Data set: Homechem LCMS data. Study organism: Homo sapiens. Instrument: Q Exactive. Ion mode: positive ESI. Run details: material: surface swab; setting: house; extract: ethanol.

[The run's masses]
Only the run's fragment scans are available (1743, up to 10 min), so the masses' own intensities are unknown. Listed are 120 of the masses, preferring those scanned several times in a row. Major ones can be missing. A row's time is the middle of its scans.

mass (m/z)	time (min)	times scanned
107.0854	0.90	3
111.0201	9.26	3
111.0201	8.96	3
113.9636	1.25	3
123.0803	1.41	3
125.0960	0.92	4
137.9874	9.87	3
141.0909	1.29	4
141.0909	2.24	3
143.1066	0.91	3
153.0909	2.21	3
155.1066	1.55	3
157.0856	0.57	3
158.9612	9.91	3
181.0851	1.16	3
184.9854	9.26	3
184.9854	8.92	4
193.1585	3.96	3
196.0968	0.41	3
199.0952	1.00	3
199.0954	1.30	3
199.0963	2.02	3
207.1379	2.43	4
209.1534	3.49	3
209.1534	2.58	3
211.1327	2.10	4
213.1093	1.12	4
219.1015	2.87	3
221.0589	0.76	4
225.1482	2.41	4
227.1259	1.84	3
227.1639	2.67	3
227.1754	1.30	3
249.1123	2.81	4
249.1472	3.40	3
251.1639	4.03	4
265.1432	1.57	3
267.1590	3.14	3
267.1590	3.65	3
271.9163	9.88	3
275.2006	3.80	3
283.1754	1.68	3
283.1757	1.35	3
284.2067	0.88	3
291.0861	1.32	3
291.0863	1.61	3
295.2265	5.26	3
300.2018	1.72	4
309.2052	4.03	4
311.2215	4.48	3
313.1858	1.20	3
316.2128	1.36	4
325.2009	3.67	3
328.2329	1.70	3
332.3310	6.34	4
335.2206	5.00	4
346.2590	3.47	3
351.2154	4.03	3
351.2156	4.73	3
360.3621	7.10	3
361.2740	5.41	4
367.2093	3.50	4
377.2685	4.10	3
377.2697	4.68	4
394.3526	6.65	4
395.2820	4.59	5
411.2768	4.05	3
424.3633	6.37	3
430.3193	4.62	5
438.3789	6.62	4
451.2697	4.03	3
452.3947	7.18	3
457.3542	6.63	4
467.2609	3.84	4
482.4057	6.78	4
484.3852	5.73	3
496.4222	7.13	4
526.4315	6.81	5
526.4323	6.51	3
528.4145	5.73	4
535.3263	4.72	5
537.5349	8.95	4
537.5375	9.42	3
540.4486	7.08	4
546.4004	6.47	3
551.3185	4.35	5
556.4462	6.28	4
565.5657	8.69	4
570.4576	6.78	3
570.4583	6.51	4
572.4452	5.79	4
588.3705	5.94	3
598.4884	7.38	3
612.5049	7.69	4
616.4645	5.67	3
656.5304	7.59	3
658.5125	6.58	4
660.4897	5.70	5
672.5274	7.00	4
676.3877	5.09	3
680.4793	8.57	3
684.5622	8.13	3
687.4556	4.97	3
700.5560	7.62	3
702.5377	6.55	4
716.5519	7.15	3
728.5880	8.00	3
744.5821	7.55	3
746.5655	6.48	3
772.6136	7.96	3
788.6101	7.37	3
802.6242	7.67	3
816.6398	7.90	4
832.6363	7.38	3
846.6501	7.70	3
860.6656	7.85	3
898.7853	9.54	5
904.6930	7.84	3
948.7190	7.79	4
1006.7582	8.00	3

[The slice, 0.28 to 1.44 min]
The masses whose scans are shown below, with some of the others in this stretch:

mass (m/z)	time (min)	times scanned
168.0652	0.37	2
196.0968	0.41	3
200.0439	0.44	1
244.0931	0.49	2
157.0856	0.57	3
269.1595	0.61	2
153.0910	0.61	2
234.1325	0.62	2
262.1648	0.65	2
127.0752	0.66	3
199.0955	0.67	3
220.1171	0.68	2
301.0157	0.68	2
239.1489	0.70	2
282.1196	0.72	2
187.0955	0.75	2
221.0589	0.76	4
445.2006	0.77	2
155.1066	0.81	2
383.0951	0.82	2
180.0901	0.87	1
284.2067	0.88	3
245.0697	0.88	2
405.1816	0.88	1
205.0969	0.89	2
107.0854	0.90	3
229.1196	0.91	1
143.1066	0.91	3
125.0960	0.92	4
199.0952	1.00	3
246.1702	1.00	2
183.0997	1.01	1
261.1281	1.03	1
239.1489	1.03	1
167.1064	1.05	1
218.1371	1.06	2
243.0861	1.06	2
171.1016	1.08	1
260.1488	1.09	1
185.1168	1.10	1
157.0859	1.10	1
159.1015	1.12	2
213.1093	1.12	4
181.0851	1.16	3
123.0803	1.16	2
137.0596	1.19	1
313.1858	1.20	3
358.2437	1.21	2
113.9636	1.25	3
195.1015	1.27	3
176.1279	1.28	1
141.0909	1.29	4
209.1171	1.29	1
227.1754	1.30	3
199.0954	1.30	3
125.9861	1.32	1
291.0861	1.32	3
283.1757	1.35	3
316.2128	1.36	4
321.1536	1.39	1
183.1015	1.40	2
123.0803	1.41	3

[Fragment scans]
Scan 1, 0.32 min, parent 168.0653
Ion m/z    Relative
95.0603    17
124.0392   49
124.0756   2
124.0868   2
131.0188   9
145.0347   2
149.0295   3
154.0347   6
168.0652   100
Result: Composition C8H10NO3+; not identified further. Possibly formed in the source. (p = 0.99).
Peaks:
m/z 168.0652 precursor
m/z 124.0392 C6H6NO2+

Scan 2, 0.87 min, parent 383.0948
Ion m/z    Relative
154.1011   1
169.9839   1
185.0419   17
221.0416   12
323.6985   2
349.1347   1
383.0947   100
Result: Best ion formula, uncertain: C15H20NaO10+. (p = 0.86).
Peaks:
m/z 383.0947 precursor
m/z 221.0416 C9H10NaO5+
m/z 185.0419 C6H10NaO5+
Candidates for C15H20O10 [M+Na]+, with the chance of each:
COc1cc(C(=O)OC2OC(CO)C(O)C(O)C2O)cc(O)c1OC (7%)
Glucosyringic acid, COc1cc(C(=O)O)cc(OC)c1OC1OC(CO)C(O)C(O)C1O (7%)
Benzoic acid + 1O, 2MeO, O-Hex, COc1cc(C(=O)OC2OC(CO)C(O)C(O)C2O)cc(OC)c1O (6%)
COc1cc(C(=O)O)c(OC)cc1OC1OC(CO)C(O)C(O)C1O (in silico) (5%)
none of these (75%)

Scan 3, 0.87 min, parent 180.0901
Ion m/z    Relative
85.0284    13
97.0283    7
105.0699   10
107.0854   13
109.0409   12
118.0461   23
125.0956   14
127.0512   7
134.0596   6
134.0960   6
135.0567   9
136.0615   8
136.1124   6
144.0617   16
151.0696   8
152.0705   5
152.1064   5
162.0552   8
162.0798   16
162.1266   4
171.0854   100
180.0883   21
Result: Neutral losses: H2O to 162.0798. Low-mass fragments fit 134.0960 C9H12N+, 107.0854 C8H11+, 105.0699 C8H9+.

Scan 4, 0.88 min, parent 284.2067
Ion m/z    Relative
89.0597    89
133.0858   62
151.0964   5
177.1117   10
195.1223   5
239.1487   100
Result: [M+NH4]+ of C12H26O6; best candidate, uncertain: 3,6,9,12,15-Pentaoxaheptadecan-1-ol, CCOCCOCCOCCOCCOCCO. (p = 0.55).
Peaks:
m/z 239.1487 C10H23O6+
m/z 195.1223 C8H19O5+
m/z 151.0964 C6H15O4+
m/z 133.0858 C6H13O3+
m/z 89.0597 C4H9O2+
Candidates for C12H26O6 [M+NH4]+, with the chance of each:
3,6,9,12,15-Pentaoxaheptadecan-1-ol, CCOCCOCCOCCOCCOCCO (55%)
none of these (45%)

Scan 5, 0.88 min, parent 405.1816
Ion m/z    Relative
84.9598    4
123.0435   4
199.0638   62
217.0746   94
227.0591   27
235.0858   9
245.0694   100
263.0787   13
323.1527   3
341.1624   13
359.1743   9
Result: Formula candidates: C21H26FN2O5+, score 0.52. If right, neutral C21H25FN2O5, [M+H]+.

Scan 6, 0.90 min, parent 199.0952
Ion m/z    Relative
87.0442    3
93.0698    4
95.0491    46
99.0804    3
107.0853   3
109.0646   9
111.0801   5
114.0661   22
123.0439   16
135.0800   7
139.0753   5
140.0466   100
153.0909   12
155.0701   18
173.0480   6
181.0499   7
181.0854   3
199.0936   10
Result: Neutral losses: CH2O2 to 153.0909. Low-mass fragments fit 155.0701 C8H11O3+, 139.0753 C8H11O2+, 135.0800 C9H11O+, 123.0439 C7H7O2+, 114.0661 C4H8N3O+, 109.0646 C7H9O+, 95.0491 C6H7O+.

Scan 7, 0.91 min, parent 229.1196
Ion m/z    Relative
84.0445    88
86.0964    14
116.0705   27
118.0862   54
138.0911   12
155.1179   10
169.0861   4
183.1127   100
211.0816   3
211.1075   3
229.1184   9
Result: Low-mass fragments fit 155.1179 C8H15N2O+, 138.0911 C8H12NO+, 118.0862 C5H12NO2+, 116.0705 C5H10NO2+, 86.0964 C5H12N+, 84.0445 C4H6NO+. Often a marker: 84.0445 (glutamate or glutamine fragment); isomers are possible.

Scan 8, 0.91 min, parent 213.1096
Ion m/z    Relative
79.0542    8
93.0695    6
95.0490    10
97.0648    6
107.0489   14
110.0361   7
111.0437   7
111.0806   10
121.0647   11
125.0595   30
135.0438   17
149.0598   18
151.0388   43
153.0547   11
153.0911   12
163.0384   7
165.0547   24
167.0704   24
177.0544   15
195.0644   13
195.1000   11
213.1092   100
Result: Best ion formula, uncertain: C9H18NaO4+. A better scan would help confirm this.

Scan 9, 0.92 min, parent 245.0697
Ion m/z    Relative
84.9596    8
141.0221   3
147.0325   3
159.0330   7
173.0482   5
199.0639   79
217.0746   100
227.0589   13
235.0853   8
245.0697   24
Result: Likely metal adduct ion. (p = 0.85)

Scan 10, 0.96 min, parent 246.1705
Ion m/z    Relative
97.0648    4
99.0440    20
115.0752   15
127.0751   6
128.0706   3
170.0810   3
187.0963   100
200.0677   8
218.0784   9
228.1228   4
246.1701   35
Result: Ion C12H24NO4+, likely [M]+ of C12H24NO4; structure open. (p = 0.89). Class: Organonitrogen compounds.
Peaks:
m/z 246.1701 precursor
m/z 187.0963 C9H15O4+
m/z 127.0751 C7H11O2+
m/z 115.0752 C6H11O2+
m/z 99.0440 C5H7O2+

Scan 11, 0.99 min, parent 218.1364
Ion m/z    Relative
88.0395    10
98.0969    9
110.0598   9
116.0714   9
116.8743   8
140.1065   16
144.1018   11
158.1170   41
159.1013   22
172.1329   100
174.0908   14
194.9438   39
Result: Low-mass fragments fit 172.1329 C9H18NO2+, 159.1013 C8H15O3+, 144.1018 C7H14NO2+, 140.1065 C8H14NO+.

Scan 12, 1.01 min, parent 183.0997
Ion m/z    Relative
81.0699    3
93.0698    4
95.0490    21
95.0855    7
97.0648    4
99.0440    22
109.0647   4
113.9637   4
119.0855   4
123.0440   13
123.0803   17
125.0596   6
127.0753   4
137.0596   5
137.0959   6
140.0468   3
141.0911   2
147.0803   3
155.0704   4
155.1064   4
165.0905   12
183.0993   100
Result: Low-mass fragments fit 155.1064 C9H15O2+, 155.0704 C8H11O3+, 141.0911 C8H13O2+, 137.0959 C9H13O+, 127.0753 C7H11O2+, 125.0596 C7H9O2+, 123.0803 C8H11O+, 123.0440 C7H7O2+, 119.0855 C9H11+, 109.0647 C7H9O+, 99.0440 C5H7O2+, 97.0648 C6H9O+, 95.0855 C7H11+, 95.0490 C6H7O+, 93.0698 C7H9+, 81.0699 C6H9+.

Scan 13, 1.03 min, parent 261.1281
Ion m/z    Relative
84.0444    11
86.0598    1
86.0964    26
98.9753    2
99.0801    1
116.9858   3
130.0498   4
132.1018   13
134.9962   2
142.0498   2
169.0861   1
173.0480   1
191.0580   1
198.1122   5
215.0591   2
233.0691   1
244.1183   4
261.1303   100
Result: Low-mass fragments fit 142.0498 C6H8NO3+, 132.1018 C6H14NO2+, 130.0498 C5H8NO3+, 86.0964 C5H12N+, 84.0444 C4H6NO+. Often a marker: 86.0964 (leucine or isoleucine immonium), 84.0444 (glutamate or glutamine fragment); isomers are possible.

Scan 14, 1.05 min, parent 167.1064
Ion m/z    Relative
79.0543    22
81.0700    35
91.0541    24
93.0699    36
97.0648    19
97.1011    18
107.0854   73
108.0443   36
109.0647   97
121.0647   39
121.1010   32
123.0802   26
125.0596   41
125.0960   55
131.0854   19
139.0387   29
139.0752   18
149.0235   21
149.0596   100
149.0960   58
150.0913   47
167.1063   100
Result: Composition C10H15O2+; not identified further. (p = 1.00).
Peaks:
m/z 167.1063 precursor
m/z 149.0960 C10H13O+
m/z 139.0752 C8H11O2+
m/z 131.0854 C10H11+
m/z 125.0960 C8H13O+
m/z 125.0596 C7H9O2+
m/z 123.0802 C8H11O+
m/z 121.1010 C9H13+
m/z 121.0647 C8H9O+
m/z 109.0647 C7H9O+
m/z 107.0854 C8H11+
m/z 97.1011 C7H13+
m/z 97.0648 C6H9O+
m/z 93.0699 C7H9+
m/z 91.0541 C7H7+
m/z 81.0700 C6H9+
m/z 79.0543 C6H7+

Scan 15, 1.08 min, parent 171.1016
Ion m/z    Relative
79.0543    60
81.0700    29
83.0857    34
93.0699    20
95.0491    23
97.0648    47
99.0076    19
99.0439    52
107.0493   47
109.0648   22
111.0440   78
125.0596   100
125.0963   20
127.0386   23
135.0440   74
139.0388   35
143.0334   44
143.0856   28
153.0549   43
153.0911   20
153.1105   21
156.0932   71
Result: Ion C9H15O3+, likely [M+H]+ of C9H14O3; structure open. (p = 0.78).
Peaks:
m/z 153.0911 C9H13O2+
m/z 127.0386 C6H7O3+
m/z 125.0963 C8H13O+
m/z 125.0596 C7H9O2+
m/z 111.0440 C6H7O2+
m/z 109.0648 C7H9O+
m/z 107.0493 C7H7O+
m/z 99.0439 C5H7O2+
m/z 99.0076 C4H3O3+
m/z 97.0648 C6H9O+
m/z 95.0491 C6H7O+
m/z 93.0699 C7H9+
m/z 83.0857 C6H11+
m/z 81.0700 C6H9+
m/z 79.0543 C6H7+
Candidates for C9H14O3 [M+H]+, with the chance of each:
4-hydroxybut-2-enyl 2-methylbut-2-enoate, CC=C(C)C(=O)OCC=CCO (15%)
4-hydroxybut-2-enyl 3-methylbut-2-enoate, CC(C)=CC(=O)OCC=CCO (7%)
2-(Diethoxymethyl)furan, CCOC(OCC)c1ccco1 (4%)
none of these (74%)

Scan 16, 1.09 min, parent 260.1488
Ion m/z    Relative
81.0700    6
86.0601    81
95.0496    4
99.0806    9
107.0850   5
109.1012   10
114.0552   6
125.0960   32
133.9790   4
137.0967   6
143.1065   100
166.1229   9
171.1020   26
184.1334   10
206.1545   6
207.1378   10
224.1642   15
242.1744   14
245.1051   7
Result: Best ion formula, uncertain: C12H22NO5+. (p = 0.51).
Peaks:
m/z 184.1334 C10H18NO2+
m/z 171.1020 C9H15O3+
m/z 166.1229 C10H16NO+
m/z 143.1065 C8H15O2+
m/z 137.0967 C9H13O+
m/z 125.0960 C8H13O+
m/z 114.0552 C5H8NO2+
m/z 109.1012 C8H13+
m/z 107.0850 C8H11+
m/z 99.0806 C6H11O+
m/z 95.0496 C6H7O+
m/z 86.0601 C4H8NO+
m/z 81.0700 C6H9+

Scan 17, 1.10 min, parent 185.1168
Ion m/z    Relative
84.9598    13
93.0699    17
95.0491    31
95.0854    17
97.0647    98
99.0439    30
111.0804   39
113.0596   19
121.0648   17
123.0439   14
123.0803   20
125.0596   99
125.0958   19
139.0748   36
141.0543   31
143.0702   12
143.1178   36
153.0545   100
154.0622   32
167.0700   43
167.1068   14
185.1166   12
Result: Ion C10H17O3+, likely [M+H]+ of C10H16O3; structure open. (p = 0.86).
Peaks:
m/z 185.1166 precursor
m/z 167.1068 C10H15O2+
m/z 143.0702 C7H11O3+
m/z 141.0543 C7H9O3+
m/z 139.0748 C8H11O2+
m/z 125.0958 C8H13O+
m/z 125.0596 C7H9O2+
m/z 123.0803 C8H11O+
m/z 123.0439 C7H7O2+
m/z 121.0648 C8H9O+
m/z 113.0596 C6H9O2+
m/z 111.0804 C7H11O+
m/z 99.0439 C5H7O2+
m/z 97.0647 C6H9O+
m/z 95.0854 C7H11+
m/z 95.0491 C6H7O+
m/z 93.0699 C7H9+

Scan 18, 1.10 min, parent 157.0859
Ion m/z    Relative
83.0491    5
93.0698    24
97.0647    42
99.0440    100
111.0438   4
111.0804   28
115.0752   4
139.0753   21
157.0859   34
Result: Composition C8H13O3+; not identified further. A better scan would help confirm this. (p = 0.98).
Peaks:
m/z 157.0859 precursor
m/z 139.0753 C8H11O2+
m/z 111.0804 C7H11O+
m/z 99.0440 C5H7O2+
m/z 97.0647 C6H9O+
m/z 93.0698 C7H9+
m/z 83.0491 C5H7O+

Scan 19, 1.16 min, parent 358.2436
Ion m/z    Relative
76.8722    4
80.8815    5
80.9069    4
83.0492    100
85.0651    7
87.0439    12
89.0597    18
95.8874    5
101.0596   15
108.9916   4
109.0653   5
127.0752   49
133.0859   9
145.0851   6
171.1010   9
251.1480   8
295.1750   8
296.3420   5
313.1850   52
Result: Best ion formula, uncertain: C15H36NO8+. (p = 0.51).
Peaks:
m/z 313.1850 C13H29O8+
m/z 295.1750 C13H27O7+
m/z 171.1010 C9H15O3+
m/z 145.0851 C7H13O3+
m/z 133.0859 C6H13O3+
m/z 127.0752 C7H11O2+
m/z 109.0653 C7H9O+
m/z 101.0596 C5H9O2+
m/z 89.0597 C4H9O2+
m/z 87.0439 C4H7O2+
m/z 85.0651 C5H9O+
m/z 83.0492 C5H7O+

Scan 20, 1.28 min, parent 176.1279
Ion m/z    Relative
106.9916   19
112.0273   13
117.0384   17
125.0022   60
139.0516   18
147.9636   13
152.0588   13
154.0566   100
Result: Best ion formula, uncertain: C8H18NO3+.

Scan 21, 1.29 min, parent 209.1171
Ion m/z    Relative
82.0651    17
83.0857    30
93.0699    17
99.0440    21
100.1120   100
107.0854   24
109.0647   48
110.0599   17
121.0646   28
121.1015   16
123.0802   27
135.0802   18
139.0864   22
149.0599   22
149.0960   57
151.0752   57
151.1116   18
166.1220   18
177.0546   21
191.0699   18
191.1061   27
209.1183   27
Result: Composition C12H17O3+; not identified further. (p = 1.00).
Peaks:
m/z 209.1183 precursor
m/z 191.1061 C12H15O2+
m/z 151.1116 C10H15O+
m/z 151.0752 C9H11O2+
m/z 149.0960 C10H13O+
m/z 149.0599 C9H9O2+
m/z 135.0802 C9H11O+
m/z 123.0802 C8H11O+
m/z 121.1015 C9H13+
m/z 121.0646 C8H9O+
m/z 109.0647 C7H9O+
m/z 107.0854 C8H11+
m/z 99.0440 C5H7O2+
m/z 93.0699 C7H9+
m/z 83.0857 C6H11+

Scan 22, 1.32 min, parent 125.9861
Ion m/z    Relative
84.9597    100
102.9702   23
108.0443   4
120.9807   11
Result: Reads as calcium adduct ion (CaC3H4NO2+). (p = 0.65)

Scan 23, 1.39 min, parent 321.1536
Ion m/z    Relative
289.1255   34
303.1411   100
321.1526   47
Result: Composition C14H25O8+; not identified further. A better scan would help confirm this.

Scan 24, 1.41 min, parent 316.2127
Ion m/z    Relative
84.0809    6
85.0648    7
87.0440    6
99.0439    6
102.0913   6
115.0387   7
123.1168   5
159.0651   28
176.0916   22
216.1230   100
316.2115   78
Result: [M+H]+ of C16H29NO5; best candidate, uncertain: COC(=O)CCC(=O)OCCN1C(C)(C)CC(O)CC1(C)C. (p = 0.66).
Peaks:
m/z 316.2115 precursor
m/z 216.1230 C10H18NO4+
m/z 176.0916 C7H14NO4+
m/z 159.0651 C7H11O4+
m/z 123.1168 C9H15+
m/z 115.0387 C5H7O3+
m/z 102.0913 C5H12NO+
m/z 99.0439 C5H7O2+
m/z 87.0440 C4H7O2+
m/z 85.0648 C5H9O+
m/z 84.0809 C5H10N+
Candidates for C16H29NO5 [M+H]+, with the chance of each:
COC(=O)CCC(=O)OCCN1C(C)(C)CC(O)CC1(C)C (66%)
C=C(CC(=O)OC)OOCCN1C(C)(C)CC(O)CC1(C)C (6%)
COC(=O)CCC(=O)OCCN1C(C)(C)CCC(O)C1(C)C (3%)
none of these (25%)

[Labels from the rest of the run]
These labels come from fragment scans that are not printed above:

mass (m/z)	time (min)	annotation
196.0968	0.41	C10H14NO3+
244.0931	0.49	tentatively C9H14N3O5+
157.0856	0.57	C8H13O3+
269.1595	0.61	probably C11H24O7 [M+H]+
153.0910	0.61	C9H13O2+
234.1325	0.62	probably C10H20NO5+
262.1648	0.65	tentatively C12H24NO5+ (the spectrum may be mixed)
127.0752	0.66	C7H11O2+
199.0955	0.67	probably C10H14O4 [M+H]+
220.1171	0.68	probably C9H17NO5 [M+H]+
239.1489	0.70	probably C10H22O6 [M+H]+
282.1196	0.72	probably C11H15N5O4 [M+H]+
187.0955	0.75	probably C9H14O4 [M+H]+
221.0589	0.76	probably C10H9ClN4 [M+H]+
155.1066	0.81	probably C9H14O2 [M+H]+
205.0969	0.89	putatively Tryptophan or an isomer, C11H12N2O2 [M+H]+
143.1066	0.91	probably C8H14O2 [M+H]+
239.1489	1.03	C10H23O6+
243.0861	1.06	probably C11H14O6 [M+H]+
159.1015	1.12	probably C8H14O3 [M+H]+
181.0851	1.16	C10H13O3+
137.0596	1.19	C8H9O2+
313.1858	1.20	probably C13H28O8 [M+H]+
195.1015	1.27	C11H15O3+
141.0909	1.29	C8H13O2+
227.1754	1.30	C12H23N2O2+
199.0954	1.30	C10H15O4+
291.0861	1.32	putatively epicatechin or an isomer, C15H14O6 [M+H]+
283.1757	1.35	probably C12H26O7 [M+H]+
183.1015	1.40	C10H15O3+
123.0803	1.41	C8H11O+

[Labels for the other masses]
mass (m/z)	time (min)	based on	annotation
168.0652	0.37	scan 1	C8H10NO3+
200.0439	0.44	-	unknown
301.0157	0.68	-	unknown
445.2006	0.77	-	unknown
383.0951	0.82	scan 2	tentatively C15H20NaO10+
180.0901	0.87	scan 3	unknown
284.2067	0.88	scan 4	tentatively 3,6,9,12,15-Pentaoxaheptadecan-1-ol, C12H26O6 [M+NH4]+, usually a lab contaminant
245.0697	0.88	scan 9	probably a metal adduct ion
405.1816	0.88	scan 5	unknown
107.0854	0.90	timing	probably [M+H-2H2O]+ of the molecule that gives 143.1066 (C8H14O2)
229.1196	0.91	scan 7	unknown
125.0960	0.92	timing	probably [M+H-H2O]+ of the molecule that gives 143.1066 (C8H14O2)
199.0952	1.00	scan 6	unknown
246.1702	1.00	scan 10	probably C12H24NO4 [M]+
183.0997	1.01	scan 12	unknown
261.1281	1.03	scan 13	unknown
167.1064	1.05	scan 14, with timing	probably [M+H-H2O]+ of the molecule that gives 185.1168 (C10H16O3)
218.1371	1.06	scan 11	unknown
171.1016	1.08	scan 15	probably C9H14O3 [M+H]+
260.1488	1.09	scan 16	tentatively C12H22NO5+
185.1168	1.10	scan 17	probably C10H16O3 [M+H]+
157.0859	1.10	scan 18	probably C8H13O3+
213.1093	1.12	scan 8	tentatively C9H18NaO4+
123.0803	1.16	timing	probably [M+H-2H2O]+ of the molecule that gives 159.1015 (C8H14O3)
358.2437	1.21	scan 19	tentatively C15H36NO8+
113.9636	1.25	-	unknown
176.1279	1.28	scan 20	tentatively C8H18NO3+
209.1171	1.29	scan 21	C12H17O3+
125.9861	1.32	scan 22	probably a calcium adduct ion
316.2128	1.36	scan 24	tentatively COC(=O)CCC(=O)OCCN1C(C)(C)CC(O)CC1(C)C, C16H29NO5 [M+H]+, usually a lab contaminant
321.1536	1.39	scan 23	probably C14H25O8+

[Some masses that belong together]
- At 0.91 min, 3 masses probably come from one molecule, C8H14O2: 143.1066 [M+H]+, 125.0960 [M+H-H2O]+ and 107.0854 [M+H-2H2O]+.
- At 1.10 min, 2 masses probably come from one molecule, C10H16O3: 185.1168 [M+H]+ and 167.1064 [M+H-H2O]+.
- At 1.12 min, 2 masses probably come from one molecule, C8H14O3: 159.1015 [M+H]+ and 123.0803 [M+H-2H2O]+.